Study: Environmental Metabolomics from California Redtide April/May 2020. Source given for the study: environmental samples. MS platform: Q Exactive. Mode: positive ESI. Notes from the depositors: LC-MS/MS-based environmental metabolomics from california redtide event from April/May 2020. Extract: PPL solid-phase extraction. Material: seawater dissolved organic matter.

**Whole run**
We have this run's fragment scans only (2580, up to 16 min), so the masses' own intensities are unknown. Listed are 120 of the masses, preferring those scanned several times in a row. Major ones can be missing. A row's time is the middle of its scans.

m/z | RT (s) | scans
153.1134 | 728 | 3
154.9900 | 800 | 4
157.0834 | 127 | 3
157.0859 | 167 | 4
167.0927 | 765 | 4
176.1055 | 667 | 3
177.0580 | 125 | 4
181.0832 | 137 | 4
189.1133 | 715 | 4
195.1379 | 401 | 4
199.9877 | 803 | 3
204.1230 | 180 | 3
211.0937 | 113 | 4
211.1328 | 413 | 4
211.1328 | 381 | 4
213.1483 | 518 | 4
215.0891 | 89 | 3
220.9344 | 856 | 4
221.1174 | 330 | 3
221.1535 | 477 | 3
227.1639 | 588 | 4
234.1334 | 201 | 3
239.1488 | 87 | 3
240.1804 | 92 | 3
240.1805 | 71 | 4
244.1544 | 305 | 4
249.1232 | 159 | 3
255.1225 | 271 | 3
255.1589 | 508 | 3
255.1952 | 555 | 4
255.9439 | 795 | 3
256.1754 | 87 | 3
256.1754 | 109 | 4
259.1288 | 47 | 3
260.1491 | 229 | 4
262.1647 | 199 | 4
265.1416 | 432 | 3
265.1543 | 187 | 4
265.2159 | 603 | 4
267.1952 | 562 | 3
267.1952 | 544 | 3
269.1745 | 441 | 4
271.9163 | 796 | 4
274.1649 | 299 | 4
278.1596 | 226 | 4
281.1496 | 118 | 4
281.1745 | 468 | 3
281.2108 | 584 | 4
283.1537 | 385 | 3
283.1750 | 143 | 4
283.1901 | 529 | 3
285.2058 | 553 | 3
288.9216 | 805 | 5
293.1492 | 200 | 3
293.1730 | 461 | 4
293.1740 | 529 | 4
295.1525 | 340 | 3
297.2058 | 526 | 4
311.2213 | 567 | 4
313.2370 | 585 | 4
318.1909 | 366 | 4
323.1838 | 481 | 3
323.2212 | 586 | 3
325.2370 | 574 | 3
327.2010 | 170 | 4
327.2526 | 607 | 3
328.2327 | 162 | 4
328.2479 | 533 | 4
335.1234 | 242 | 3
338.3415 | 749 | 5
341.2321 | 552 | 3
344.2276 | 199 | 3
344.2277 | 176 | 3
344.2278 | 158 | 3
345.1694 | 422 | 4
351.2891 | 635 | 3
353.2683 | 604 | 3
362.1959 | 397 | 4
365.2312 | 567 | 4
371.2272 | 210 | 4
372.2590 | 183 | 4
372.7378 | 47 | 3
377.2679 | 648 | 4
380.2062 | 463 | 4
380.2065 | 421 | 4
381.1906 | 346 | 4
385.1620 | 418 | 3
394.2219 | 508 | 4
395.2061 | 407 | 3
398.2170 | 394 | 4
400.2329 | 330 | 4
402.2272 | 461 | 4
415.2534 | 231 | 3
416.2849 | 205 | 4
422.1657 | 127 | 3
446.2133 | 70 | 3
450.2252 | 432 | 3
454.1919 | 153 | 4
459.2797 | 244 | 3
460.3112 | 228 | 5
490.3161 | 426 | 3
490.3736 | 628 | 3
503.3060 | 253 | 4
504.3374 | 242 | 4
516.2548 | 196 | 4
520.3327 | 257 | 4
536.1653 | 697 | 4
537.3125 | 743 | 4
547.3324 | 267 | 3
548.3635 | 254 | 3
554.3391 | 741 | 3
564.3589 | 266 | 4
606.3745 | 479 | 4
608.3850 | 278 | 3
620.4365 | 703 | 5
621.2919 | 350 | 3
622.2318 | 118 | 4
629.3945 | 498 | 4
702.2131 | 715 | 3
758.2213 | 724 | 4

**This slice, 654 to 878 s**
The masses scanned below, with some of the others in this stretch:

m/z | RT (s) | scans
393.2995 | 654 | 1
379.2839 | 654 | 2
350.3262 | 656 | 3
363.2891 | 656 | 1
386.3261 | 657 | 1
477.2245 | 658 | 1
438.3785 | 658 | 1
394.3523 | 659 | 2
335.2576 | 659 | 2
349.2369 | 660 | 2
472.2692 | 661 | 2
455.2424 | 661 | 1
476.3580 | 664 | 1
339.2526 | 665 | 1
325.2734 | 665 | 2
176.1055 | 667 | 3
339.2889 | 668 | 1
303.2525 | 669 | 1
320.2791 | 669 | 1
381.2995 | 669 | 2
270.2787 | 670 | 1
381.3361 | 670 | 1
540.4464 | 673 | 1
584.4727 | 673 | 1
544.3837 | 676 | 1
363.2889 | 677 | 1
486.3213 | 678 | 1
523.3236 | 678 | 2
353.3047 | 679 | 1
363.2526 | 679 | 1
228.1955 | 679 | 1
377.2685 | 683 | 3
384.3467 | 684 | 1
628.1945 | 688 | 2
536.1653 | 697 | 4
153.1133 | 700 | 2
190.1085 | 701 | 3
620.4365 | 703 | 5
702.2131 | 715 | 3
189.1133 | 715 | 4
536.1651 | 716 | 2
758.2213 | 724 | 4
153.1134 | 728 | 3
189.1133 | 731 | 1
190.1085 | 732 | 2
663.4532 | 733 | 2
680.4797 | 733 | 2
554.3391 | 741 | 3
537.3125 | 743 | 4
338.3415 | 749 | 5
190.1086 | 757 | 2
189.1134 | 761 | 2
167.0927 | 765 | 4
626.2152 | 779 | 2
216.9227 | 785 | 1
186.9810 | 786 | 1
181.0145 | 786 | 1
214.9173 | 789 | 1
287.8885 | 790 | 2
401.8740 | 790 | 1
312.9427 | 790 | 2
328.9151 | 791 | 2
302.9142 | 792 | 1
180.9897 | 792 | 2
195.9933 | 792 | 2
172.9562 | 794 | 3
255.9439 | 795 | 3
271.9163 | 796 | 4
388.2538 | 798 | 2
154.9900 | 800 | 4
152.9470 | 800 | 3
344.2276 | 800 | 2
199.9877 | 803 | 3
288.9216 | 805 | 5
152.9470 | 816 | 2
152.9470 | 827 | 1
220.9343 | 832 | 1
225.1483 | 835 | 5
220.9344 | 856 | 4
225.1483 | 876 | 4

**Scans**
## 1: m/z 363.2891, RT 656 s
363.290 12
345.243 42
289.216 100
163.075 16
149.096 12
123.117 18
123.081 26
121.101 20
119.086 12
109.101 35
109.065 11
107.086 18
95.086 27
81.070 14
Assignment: C23H39O3+; most likely C23H38O3 as [M+H]+. No structure assigned.
Assigned peaks:
81.070 C6H9+
95.086 C7H11+
107.086 C8H11+
109.065 C7H9O+
109.101 C8H13+
119.086 C9H11+
123.117 C9H15+
149.096 C10H13O+
163.075 C10H11O2+
289.216 C19H29O2+ (C4H10O lost)
363.290 C23H39O3+ (precursor)

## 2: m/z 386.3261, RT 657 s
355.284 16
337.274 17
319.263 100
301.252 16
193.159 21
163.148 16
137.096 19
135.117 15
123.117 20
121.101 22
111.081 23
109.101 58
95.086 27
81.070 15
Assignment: The ion is C22H44NO4+.
Assigned peaks:
81.070 C6H9+
95.086 C7H11+
109.101 C8H13+
111.081 C7H11O+
123.117 C9H15+
163.148 C12H19+
193.159 C13H21O+
337.274 C21H37O3+
355.284 C21H39O4+ (CH5N lost)

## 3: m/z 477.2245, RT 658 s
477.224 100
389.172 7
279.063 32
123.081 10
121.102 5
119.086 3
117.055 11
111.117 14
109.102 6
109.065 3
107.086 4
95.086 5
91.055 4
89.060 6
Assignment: [M+Na]+ of C27H34O6; a weak lead is CC(C)C(=O)OCC(C)(C)C(OC(=O)c1ccccc1C(=O)OCc1ccccc1)C(C)C or something close to it. Class: Benzene and substituted derivatives. A better scan would help confirm this.
Assigned peaks:
91.055 C7H7+
95.086 C7H11+
107.086 C8H11+
109.065 C7H9O+
109.102 C8H13+
111.117 C8H15+
117.055 C5H9O3+
119.086 C9H11+
279.063 C15H12NaO4+
477.224 C27H34NaO6+ (precursor)

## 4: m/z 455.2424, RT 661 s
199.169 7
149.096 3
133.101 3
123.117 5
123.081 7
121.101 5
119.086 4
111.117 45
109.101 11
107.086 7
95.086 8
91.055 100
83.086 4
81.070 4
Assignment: Elutes with scan 3, and the two masses fit one molecule, C27H34O6, as [M+Na]+ there and [M+H]+ here. The ion is then C27H35O6+.
Assigned peaks:
81.070 C6H9+
83.086 C6H11+
91.055 C7H7+
95.086 C7H11+
107.086 C8H11+
109.101 C8H13+
111.117 C8H15+
119.086 C9H11+
123.117 C9H15+
199.169 C12H23O2+

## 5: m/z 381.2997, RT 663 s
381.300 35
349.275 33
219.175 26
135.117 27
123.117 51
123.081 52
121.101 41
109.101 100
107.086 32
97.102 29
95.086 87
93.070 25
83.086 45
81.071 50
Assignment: The ion is C23H41O4+.
Assigned peaks:
81.071 C6H9+
83.086 C6H11+
93.070 C7H9+
95.086 C7H11+
97.102 C7H13+
107.086 C8H11+
109.101 C8H13+
123.117 C9H15+
219.175 C15H23O+
349.275 C22H37O3+ (CH4O lost)
381.300 C23H41O4+ (precursor)

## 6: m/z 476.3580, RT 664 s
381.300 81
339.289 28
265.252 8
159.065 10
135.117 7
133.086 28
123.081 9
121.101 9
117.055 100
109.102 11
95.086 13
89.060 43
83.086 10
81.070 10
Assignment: C25H50NO7+; most likely C25H46O7 as [M+NH4]+. No structure assigned.
Possible structures for C25H46O7 [M+NH4]+ (probability):
CCCCCCCCCCCCCCCC(CC(=O)OC(CO)COC(C)=O)OC(C)=O (9%)
none of these (91%)
Assigned peaks:
81.070 C6H9+
83.086 C6H11+
95.086 C7H11+
109.102 C8H13+
117.055 C5H9O3+
159.065 C7H11O4+
265.252 C18H33O+
339.289 C21H39O3+
381.300 C23H41O4+

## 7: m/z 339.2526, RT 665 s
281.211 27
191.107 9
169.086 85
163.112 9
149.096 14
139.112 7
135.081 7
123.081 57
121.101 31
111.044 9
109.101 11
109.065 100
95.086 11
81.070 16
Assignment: The ion is C20H35O4+.
Assigned peaks:
81.070 C6H9+
95.086 C7H11+
109.065 C7H9O+
109.101 C8H13+
111.044 C6H7O2+
139.112 C9H15O+
149.096 C10H13O+
163.112 C11H15O+
169.086 C9H13O3+
281.211 C17H29O3+ (C3H6O lost)

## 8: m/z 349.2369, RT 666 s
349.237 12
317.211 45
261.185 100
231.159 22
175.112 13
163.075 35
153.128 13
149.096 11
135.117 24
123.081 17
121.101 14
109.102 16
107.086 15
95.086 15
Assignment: C21H33O4+; most likely C21H32O4 as [M+H]+. No structure assigned.
Assigned peaks:
95.086 C7H11+
107.086 C8H11+
109.102 C8H13+
149.096 C10H13O+
153.128 C10H17O+
163.075 C10H11O2+
175.112 C12H15O+
231.159 C12H23O4+
261.185 C17H25O2+ (C4H8O2 lost)
317.211 C20H29O3+ (CH4O lost)
349.237 C21H33O4+ (precursor)

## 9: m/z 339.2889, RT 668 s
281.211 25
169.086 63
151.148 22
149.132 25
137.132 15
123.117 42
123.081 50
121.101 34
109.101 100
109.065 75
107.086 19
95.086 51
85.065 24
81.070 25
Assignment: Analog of FA 20:2; mass difference +30.0106, +CH2O. Formula C21H38O3, [M+H]+. The formula is firmer than the structure.
Assigned peaks:
81.070 C6H9+
85.065 C5H9O+
95.086 C7H11+
107.086 C8H11+
109.065 C7H9O+
109.101 C8H13+
123.117 C9H15+
137.132 C10H17+
149.132 C11H17+
151.148 C11H19+

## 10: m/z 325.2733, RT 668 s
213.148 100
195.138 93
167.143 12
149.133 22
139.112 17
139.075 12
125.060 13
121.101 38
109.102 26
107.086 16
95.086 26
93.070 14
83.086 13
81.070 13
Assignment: The ion is C20H37O3+.
Assigned peaks:
81.070 C6H9+
83.086 C6H11+
93.070 C7H9+
95.086 C7H11+
107.086 C8H11+
109.102 C8H13+
125.060 C7H9O2+
139.075 C8H11O2+
139.112 C9H15O+
149.133 C11H17+
167.143 C11H19O+
195.138 C12H19O2+
213.148 C12H21O3+

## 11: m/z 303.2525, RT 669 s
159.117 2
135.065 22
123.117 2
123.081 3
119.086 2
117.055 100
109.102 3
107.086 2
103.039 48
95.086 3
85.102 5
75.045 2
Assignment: C17H35O4+; most likely C17H34O4 as [M+H]+. No structure assigned.
Assigned peaks:
85.102 C6H13+
103.039 C4H7O3+
117.055 C5H9O3+

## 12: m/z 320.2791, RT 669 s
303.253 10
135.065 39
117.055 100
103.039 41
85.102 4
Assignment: Appears at about the same time as scan 11, and together they fit one molecule, C17H34O4, as [M+H]+ there and [M+NH4]+ here. [M+NH4]+ of C17H34O4; a weak lead is methyl 2-(2-dodecoxyethoxy)acetate, CCCCCCCCCCCCOCCOCC(=O)OC or something close to it.
Possible structures for C17H34O4 [M+NH4]+ (probability):
methyl 2-(2-dodecoxyethoxy)acetate, CCCCCCCCCCCCOCCOCC(=O)OC (42%)
none of these (58%)
Assigned peaks:
103.039 C4H7O3+
117.055 C5H9O3+
303.253 C17H35O4+ (NH3 lost)

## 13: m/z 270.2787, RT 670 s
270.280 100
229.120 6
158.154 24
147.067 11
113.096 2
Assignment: C17H36NO+; most likely C17H35NO as [M+H]+. No structure assigned.
Assigned peaks:
113.096 C7H13O+
158.154 C9H20NO+
270.280 C17H36NO+ (precursor)

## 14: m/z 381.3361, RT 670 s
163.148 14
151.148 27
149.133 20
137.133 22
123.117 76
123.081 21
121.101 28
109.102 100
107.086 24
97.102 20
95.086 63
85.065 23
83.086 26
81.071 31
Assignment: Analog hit: FA 18:2;O | [M+H]+ | delta +84.0939 | +C6H12. Formula C24H44O3, [M+H]+. The link is tentative.
Assigned peaks:
81.071 C6H9+
83.086 C6H11+
85.065 C5H9O+
95.086 C7H11+
97.102 C7H13+
107.086 C8H11+
109.102 C8H13+
123.117 C9H15+
137.133 C10H17+
149.133 C11H17+
151.148 C11H19+
163.148 C12H19+

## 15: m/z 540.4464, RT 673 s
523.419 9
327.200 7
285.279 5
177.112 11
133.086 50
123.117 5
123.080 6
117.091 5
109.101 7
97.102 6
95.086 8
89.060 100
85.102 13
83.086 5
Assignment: C28H62NO8+; most likely C28H58O8 as [M+NH4]+. No structure assigned. Class: Organooxygen compounds.
Possible structures for C28H58O8 [M+NH4]+ (probability):
CCCCCCCCCCCCCCOCCOCCOCCOCCOCCOCCOCCO (52%)
none of these (48%)
Assigned peaks:
83.086 C6H11+
85.102 C6H13+
95.086 C7H11+
97.102 C7H13+
109.101 C8H13+
117.091 C6H13O2+
123.117 C9H15+
285.279 C18H37O2+

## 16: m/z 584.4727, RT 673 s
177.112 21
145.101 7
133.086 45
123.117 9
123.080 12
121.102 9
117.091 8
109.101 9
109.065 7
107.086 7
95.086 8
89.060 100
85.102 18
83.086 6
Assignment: C30H66NO9+; most likely C30H62O9 as [M+NH4]+. No structure assigned. Class: Organooxygen compounds.
Possible structures for C30H62O9 [M+NH4]+ (probability):
CCCCCCCCCCCCCCOCCOCCOCCOCCOCCOCCOCCOCCO (38%)
CCCCCCCCOCCOCCOCCOCCOCCOCCOCCOCCOCCCCCC (3%)
none of these (59%)
Assigned peaks:
83.086 C6H11+
85.102 C6H13+
89.060 C4H9O2+
95.086 C7H11+
107.086 C8H11+
109.065 C7H9O+
109.101 C8H13+
117.091 C6H13O2+
123.117 C9H15+
177.112 C8H17O4+

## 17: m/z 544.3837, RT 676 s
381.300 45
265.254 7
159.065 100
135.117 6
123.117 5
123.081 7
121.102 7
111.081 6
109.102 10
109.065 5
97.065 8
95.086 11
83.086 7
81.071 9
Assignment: C29H54NO8+; most likely C29H50O8 as [M+NH4]+. No structure assigned.
Assigned peaks:
81.071 C6H9+
83.086 C6H11+
95.086 C7H11+
97.065 C6H9O+
109.065 C7H9O+
109.102 C8H13+
111.081 C7H11O+
123.117 C9H15+
159.065 C7H11O4+
265.254 C18H33O+
381.300 C23H41O4+

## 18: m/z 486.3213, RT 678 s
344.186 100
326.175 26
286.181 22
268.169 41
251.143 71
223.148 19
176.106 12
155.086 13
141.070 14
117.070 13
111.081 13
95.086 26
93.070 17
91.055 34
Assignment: The ion is C29H44NO5+.
Assigned peaks:
91.055 C7H7+
93.070 C7H9+
95.086 C7H11+
111.081 C7H11O+
117.070 C9H9+
141.070 C11H9+
155.086 C12H11+
176.106 C11H14NO+
223.148 C17H19+
251.143 C18H19O+
268.169 C18H22NO+
286.181 C18H24NO2+
326.175 C20H24NO3+
344.186 C20H26NO4+

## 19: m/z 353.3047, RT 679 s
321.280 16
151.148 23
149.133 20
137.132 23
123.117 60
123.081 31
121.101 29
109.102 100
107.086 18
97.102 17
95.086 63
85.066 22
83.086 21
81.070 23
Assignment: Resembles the [M+H]+ spectrum of FA 20:2 (m/z 309.2788); the precursor differs by +C2H4O. Formula C22H40O3, [M+H]+. The formula is firmer than the structure.
Assigned peaks:
81.070 C6H9+
83.086 C6H11+
85.066 C5H9O+
95.086 C7H11+
97.102 C7H13+
107.086 C8H11+
109.102 C8H13+
123.117 C9H15+
137.132 C10H17+
149.133 C11H17+
151.148 C11H19+

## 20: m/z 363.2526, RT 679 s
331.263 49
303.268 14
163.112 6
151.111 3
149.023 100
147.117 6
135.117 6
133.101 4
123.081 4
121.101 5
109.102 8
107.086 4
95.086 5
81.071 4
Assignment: The ion is C22H35O4+.
Assigned peaks:
81.071 C6H9+
95.086 C7H11+
107.086 C8H11+
109.102 C8H13+
147.117 C11H15+
149.023 C8H5O3+
163.112 C11H15O+

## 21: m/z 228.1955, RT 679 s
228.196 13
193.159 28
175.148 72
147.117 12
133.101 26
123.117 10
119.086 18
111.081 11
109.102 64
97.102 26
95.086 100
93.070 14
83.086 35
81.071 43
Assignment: The ion is C13H26NO2+.
Assigned peaks:
81.071 C6H9+
83.086 C6H11+
93.070 C7H9+
95.086 C7H11+
97.102 C7H13+
109.102 C8H13+
111.081 C7H11O+
119.086 C9H11+
123.117 C9H15+
147.117 C11H15+
175.148 C13H19+ (2 H2O + NH3 lost)
193.159 C13H21O+ (H2O + NH3 lost)
228.196 C13H26NO2+ (precursor)

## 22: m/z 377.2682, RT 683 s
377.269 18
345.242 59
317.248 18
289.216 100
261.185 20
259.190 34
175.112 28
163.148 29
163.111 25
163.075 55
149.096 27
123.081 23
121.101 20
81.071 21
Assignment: C23H37O4+; most likely C23H36O4 as [M+H]+. No structure assigned.
Assigned peaks:
81.071 C6H9+
149.096 C10H13O+
163.075 C10H11O2+
163.111 C11H15O+
163.148 C12H19+
175.112 C12H15O+
259.190 C14H27O4+
261.185 C17H25O2+
289.216 C19H29O2+ (C4H8O2 lost)
317.248 C21H33O2+ (C2H4O2 lost)
377.269 C23H37O4+ (precursor)

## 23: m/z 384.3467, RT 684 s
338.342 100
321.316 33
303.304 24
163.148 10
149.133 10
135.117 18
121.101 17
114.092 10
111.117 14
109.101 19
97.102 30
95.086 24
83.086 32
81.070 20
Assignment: C23H46NO3+; most likely C23H45NO3 as [M+H]+. No structure assigned.
Possible structures for C23H45NO3 [M+H]+ (probability):
23-amino-23-oxotricosanoic acid, NC(=O)CCCCCCCCCCCCCCCCCCCCCC(=O)O (14%)
none of these (86%)
Assigned peaks:
81.070 C6H9+
83.086 C6H11+
95.086 C7H11+
97.102 C7H13+
109.101 C8H13+
111.117 C8H15+
114.092 C6H12NO+
149.133 C11H17+
163.148 C12H19+
303.304 C22H39+
321.316 C22H41O+ (CH5NO2 lost)
338.342 C22H44NO+ (CH2O2 lost)

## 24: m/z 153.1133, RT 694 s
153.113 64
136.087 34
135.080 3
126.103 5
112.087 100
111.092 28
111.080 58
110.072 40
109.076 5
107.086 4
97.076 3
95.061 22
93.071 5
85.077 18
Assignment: The ion is C7H13N4+.
Assigned peaks:
85.077 C4H9N2+ (C3H4N2 lost)
95.061 C5H7N2+ (C2H6N2 lost)
109.076 C6H9N2+ (CH4N2 lost)
110.072 C5H8N3+ (C2H5N lost)
111.092 C6H11N2+ (CH2N2 lost)
112.087 C5H10N3+ (C2H3N lost)
126.103 C6H12N3+ (HCN lost)
136.087 C7H10N3+ (NH3 lost)
153.113 C7H13N4+ (precursor)

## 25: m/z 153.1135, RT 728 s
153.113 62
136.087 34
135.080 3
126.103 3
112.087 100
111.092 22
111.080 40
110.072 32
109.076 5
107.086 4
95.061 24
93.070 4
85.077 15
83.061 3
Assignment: The ion is C7H13N4+.
Assigned peaks:
85.077 C4H9N2+ (C3H4N2 lost)
95.061 C5H7N2+ (C2H6N2 lost)
109.076 C6H9N2+ (CH4N2 lost)
110.072 C5H8N3+ (C2H5N lost)
111.092 C6H11N2+ (CH2N2 lost)
112.087 C5H10N3+ (C2H3N lost)
136.087 C7H10N3+ (NH3 lost)
153.113 C7H13N4+ (precursor)

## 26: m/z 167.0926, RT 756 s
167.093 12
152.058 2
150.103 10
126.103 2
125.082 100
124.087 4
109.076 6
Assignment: C7H11N4O+; most likely C7H10N4O as [M+H]+. No structure assigned. Class: Organonitrogen compounds.
Possible structures for C7H10N4O [M+H]+ (probability):
CC(=O)Nc1nc(C)nc(C)n1 (in silico) (6%)
CC(=O)Nc1nnc(C)c(C)n1 (in silico) (5%)
N-[6-(methylamino)pyrimidin-4-yl]acetamide, CNc1cc(NC(C)=O)ncn1 (4%)
none of these (85%)
Assigned peaks:
109.076 C6H9N2+ (CH2N2O lost)
125.082 C5H9N4+ (C2H2O lost)
167.093 C7H11N4O+ (precursor)

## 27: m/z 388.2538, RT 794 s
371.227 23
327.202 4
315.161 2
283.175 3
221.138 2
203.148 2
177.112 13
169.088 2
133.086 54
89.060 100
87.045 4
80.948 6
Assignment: [M+NH4]+ of C16H34O9: Octaethylene glycol, OCCOCCOCCOCCOCCOCCOCCOCCO, or an isomer much like it. Class: Organooxygen compounds.
Possible structures for C16H34O9 [M+NH4]+ (probability):
Octaethylene glycol, OCCOCCOCCOCCOCCOCCOCCOCCO (45%)
none of these (55%)
Assigned peaks:
89.060 C4H9O2+
177.112 C8H17O4+
327.202 C14H31O8+ (C2H7NO lost)
371.227 C16H35O9+ (NH3 lost)

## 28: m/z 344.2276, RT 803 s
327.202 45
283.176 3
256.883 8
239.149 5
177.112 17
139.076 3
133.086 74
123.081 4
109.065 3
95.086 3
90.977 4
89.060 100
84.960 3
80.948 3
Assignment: [M+NH4]+ of C14H30O8: heptaethylene glycol, OCCOCCOCCOCCOCCOCCOCCO, or an isomer much like it. Class: Organooxygen compounds.
Possible structures for C14H30O8 [M+NH4]+ (probability):
heptaethylene glycol, OCCOCCOCCOCCOCCOCCOCCO (47%)
none of these (53%)
Assigned peaks:
89.060 C4H9O2+
177.112 C8H17O4+
239.149 C10H23O6+
327.202 C14H31O8+ (NH3 lost)

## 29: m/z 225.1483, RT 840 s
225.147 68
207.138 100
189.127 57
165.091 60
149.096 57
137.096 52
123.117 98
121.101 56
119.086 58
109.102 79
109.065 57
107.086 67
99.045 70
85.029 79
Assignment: Level 3: related to the [M+H]+ ion of 7-methylidene-10-oxo-4-propan-2-ylundec-5-enoic acid, C=C(C=CC(CCC(=O)O)C(C)C)CCC(C)=O, with -C2H4 (-28.0313 Da). Ion C13H21O3+, neutral C13H20O3. The scaffold is a hypothesis.
Assigned peaks:
99.045 C5H7O2+
107.086 C8H11+
109.065 C7H9O+
109.102 C8H13+
119.086 C9H11+
149.096 C10H13O+ (C3H8O2 lost)
165.091 C10H13O2+ (C3H8O lost)
189.127 C13H17O+ (2 H2O lost)
207.138 C13H19O2+ (H2O lost)
225.147 C13H21O3+ (precursor)

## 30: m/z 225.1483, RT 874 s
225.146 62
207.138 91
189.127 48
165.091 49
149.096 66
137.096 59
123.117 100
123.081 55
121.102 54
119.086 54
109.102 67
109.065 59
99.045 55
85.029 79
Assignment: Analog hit: 7-methylidene-10-oxo-4-propan-2-ylundec-5-enoic acid | C=C(C=CC(CCC(=O)O)C(C)C)CCC(C)=O | [M+H]+ | delta -28.0313 | -C2H4. That gives C13H20O3 ([M+H]+). Treat the relationship as a lead only.
Assigned peaks:
99.045 C5H7O2+
109.065 C7H9O+
109.102 C8H13+
119.086 C9H11+
149.096 C10H13O+ (C3H8O2 lost)
165.091 C10H13O2+ (C3H8O lost)
189.127 C13H17O+ (2 H2O lost)
207.138 C13H19O2+ (H2O lost)

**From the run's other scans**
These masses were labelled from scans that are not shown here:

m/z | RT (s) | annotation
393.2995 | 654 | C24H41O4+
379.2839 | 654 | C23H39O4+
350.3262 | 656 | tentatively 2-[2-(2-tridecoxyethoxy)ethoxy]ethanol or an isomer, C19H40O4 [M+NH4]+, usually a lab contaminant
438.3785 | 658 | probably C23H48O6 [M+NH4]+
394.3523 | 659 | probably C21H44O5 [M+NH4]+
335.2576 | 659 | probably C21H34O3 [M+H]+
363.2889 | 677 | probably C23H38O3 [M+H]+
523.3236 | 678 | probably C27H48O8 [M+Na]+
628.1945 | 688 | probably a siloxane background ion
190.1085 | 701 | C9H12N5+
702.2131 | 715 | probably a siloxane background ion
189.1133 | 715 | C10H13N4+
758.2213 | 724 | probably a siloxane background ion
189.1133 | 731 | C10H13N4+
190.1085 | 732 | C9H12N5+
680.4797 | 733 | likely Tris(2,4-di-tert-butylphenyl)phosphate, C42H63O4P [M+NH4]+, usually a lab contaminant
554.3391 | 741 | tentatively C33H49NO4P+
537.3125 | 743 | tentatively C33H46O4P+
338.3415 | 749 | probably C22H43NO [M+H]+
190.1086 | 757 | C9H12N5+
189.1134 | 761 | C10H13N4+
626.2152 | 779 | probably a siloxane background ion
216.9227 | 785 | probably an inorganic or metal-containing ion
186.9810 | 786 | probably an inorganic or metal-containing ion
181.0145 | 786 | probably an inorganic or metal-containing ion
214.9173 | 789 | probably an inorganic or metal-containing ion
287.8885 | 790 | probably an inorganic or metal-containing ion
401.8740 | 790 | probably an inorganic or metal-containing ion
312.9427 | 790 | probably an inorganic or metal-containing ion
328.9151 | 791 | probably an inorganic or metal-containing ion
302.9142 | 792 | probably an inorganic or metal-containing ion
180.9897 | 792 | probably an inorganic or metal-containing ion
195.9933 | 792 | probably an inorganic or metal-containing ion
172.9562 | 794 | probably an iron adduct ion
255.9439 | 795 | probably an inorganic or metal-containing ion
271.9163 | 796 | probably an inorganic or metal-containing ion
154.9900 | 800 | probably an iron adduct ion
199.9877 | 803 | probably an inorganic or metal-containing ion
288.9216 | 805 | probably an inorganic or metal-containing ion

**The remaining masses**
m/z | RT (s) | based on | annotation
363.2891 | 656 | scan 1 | probably C23H38O3 [M+H]+
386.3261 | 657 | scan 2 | C22H44NO4+
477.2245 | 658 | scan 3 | tentatively CC(C)C(=O)OCC(C)(C)C(OC(=O)c1ccccc1C(=O)OCc1ccccc1)C(C)C or an isomer, C27H34O6 [M+Na]+, usually a lab contaminant
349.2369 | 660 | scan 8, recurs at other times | probably C21H32O4 [M+H]+ (perhaps background, or a peak's tail)
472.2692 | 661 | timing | probably [M+NH4]+ of the molecule that gives 477.2245 (C27H34O6), usually a lab contaminant
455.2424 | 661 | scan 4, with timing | probably [M+H]+ of the molecule that gives 477.2245 (C27H34O6), usually a lab contaminant
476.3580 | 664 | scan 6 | probably C25H46O7 [M+NH4]+
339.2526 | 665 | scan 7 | C20H35O4+
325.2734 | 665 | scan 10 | C20H37O3+
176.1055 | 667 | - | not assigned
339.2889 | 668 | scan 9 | probably C21H38O3 [M+H]+
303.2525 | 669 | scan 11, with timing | probably [M+H]+ of the molecule that gives 320.2791 (tentatively methyl 2-(2-dodecoxyethoxy)acetate or an isomer), usually a lab contaminant
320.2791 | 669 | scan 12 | tentatively methyl 2-(2-dodecoxyethoxy)acetate or an isomer, C17H34O4 [M+NH4]+, usually a lab contaminant
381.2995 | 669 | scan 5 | C23H41O4+
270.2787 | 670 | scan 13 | probably C17H35NO [M+H]+
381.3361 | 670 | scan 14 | probably C24H44O3 [M+H]+
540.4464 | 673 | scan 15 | probably C28H58O8 [M+NH4]+
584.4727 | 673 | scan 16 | probably C30H62O9 [M+NH4]+
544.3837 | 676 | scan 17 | probably C29H50O8 [M+NH4]+
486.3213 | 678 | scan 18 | C29H44NO5+
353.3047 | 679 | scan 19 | probably C22H40O3 [M+H]+
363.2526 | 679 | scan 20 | C22H35O4+
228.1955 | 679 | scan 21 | C13H26NO2+
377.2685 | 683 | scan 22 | probably C23H36O4 [M+H]+
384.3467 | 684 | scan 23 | probably C23H45NO3 [M+H]+
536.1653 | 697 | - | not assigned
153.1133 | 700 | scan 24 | C7H13N4+
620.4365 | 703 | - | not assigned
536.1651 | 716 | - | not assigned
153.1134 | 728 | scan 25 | C7H13N4+
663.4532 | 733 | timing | probably [M+H]+ of the molecule that gives 680.4797 (likely Tris(2,4-di-tert-butylphenyl)phosphate), usually a lab contaminant
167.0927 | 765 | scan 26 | probably C7H10N4O [M+H]+
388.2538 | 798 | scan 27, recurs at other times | Octaethylene glycol or an isomer, C16H34O9 [M+NH4]+, usually a lab contaminant (perhaps background, or a peak's tail)
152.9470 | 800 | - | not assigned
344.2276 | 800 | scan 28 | heptaethylene glycol or an isomer, C14H30O8 [M+NH4]+, usually a lab contaminant
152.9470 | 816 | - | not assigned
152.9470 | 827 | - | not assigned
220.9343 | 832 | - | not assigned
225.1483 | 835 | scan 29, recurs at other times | probably C13H20O3 [M+H]+ (perhaps background, or a peak's tail)
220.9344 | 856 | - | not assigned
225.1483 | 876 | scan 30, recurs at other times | probably C13H20O3 [M+H]+ (perhaps background, or a peak's tail)

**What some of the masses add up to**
- At 658 s, 3 masses probably come from one molecule, tentatively CC(C)C(=O)OCC(C)(C)C(OC(=O)c1ccccc1C(=O)OCc1ccccc1)C(C)C or an isomer (C27H34O6), usually a lab contaminant: 477.2245 [M+Na]+, 455.2424 [M+H]+ and 472.2692 [M+NH4]+.
- At 669 s, 2 masses probably come from one molecule, tentatively methyl 2-(2-dodecoxyethoxy)acetate or an isomer (C17H34O4), usually a lab contaminant: 320.2791 [M+NH4]+ and 303.2525 [M+H]+.
- At 733 s, 2 masses probably come from one molecule, likely Tris(2,4-di-tert-butylphenyl)phosphate (C42H63O4P), usually a lab contaminant: 680.4797 [M+NH4]+ and 663.4532 [M+H]+.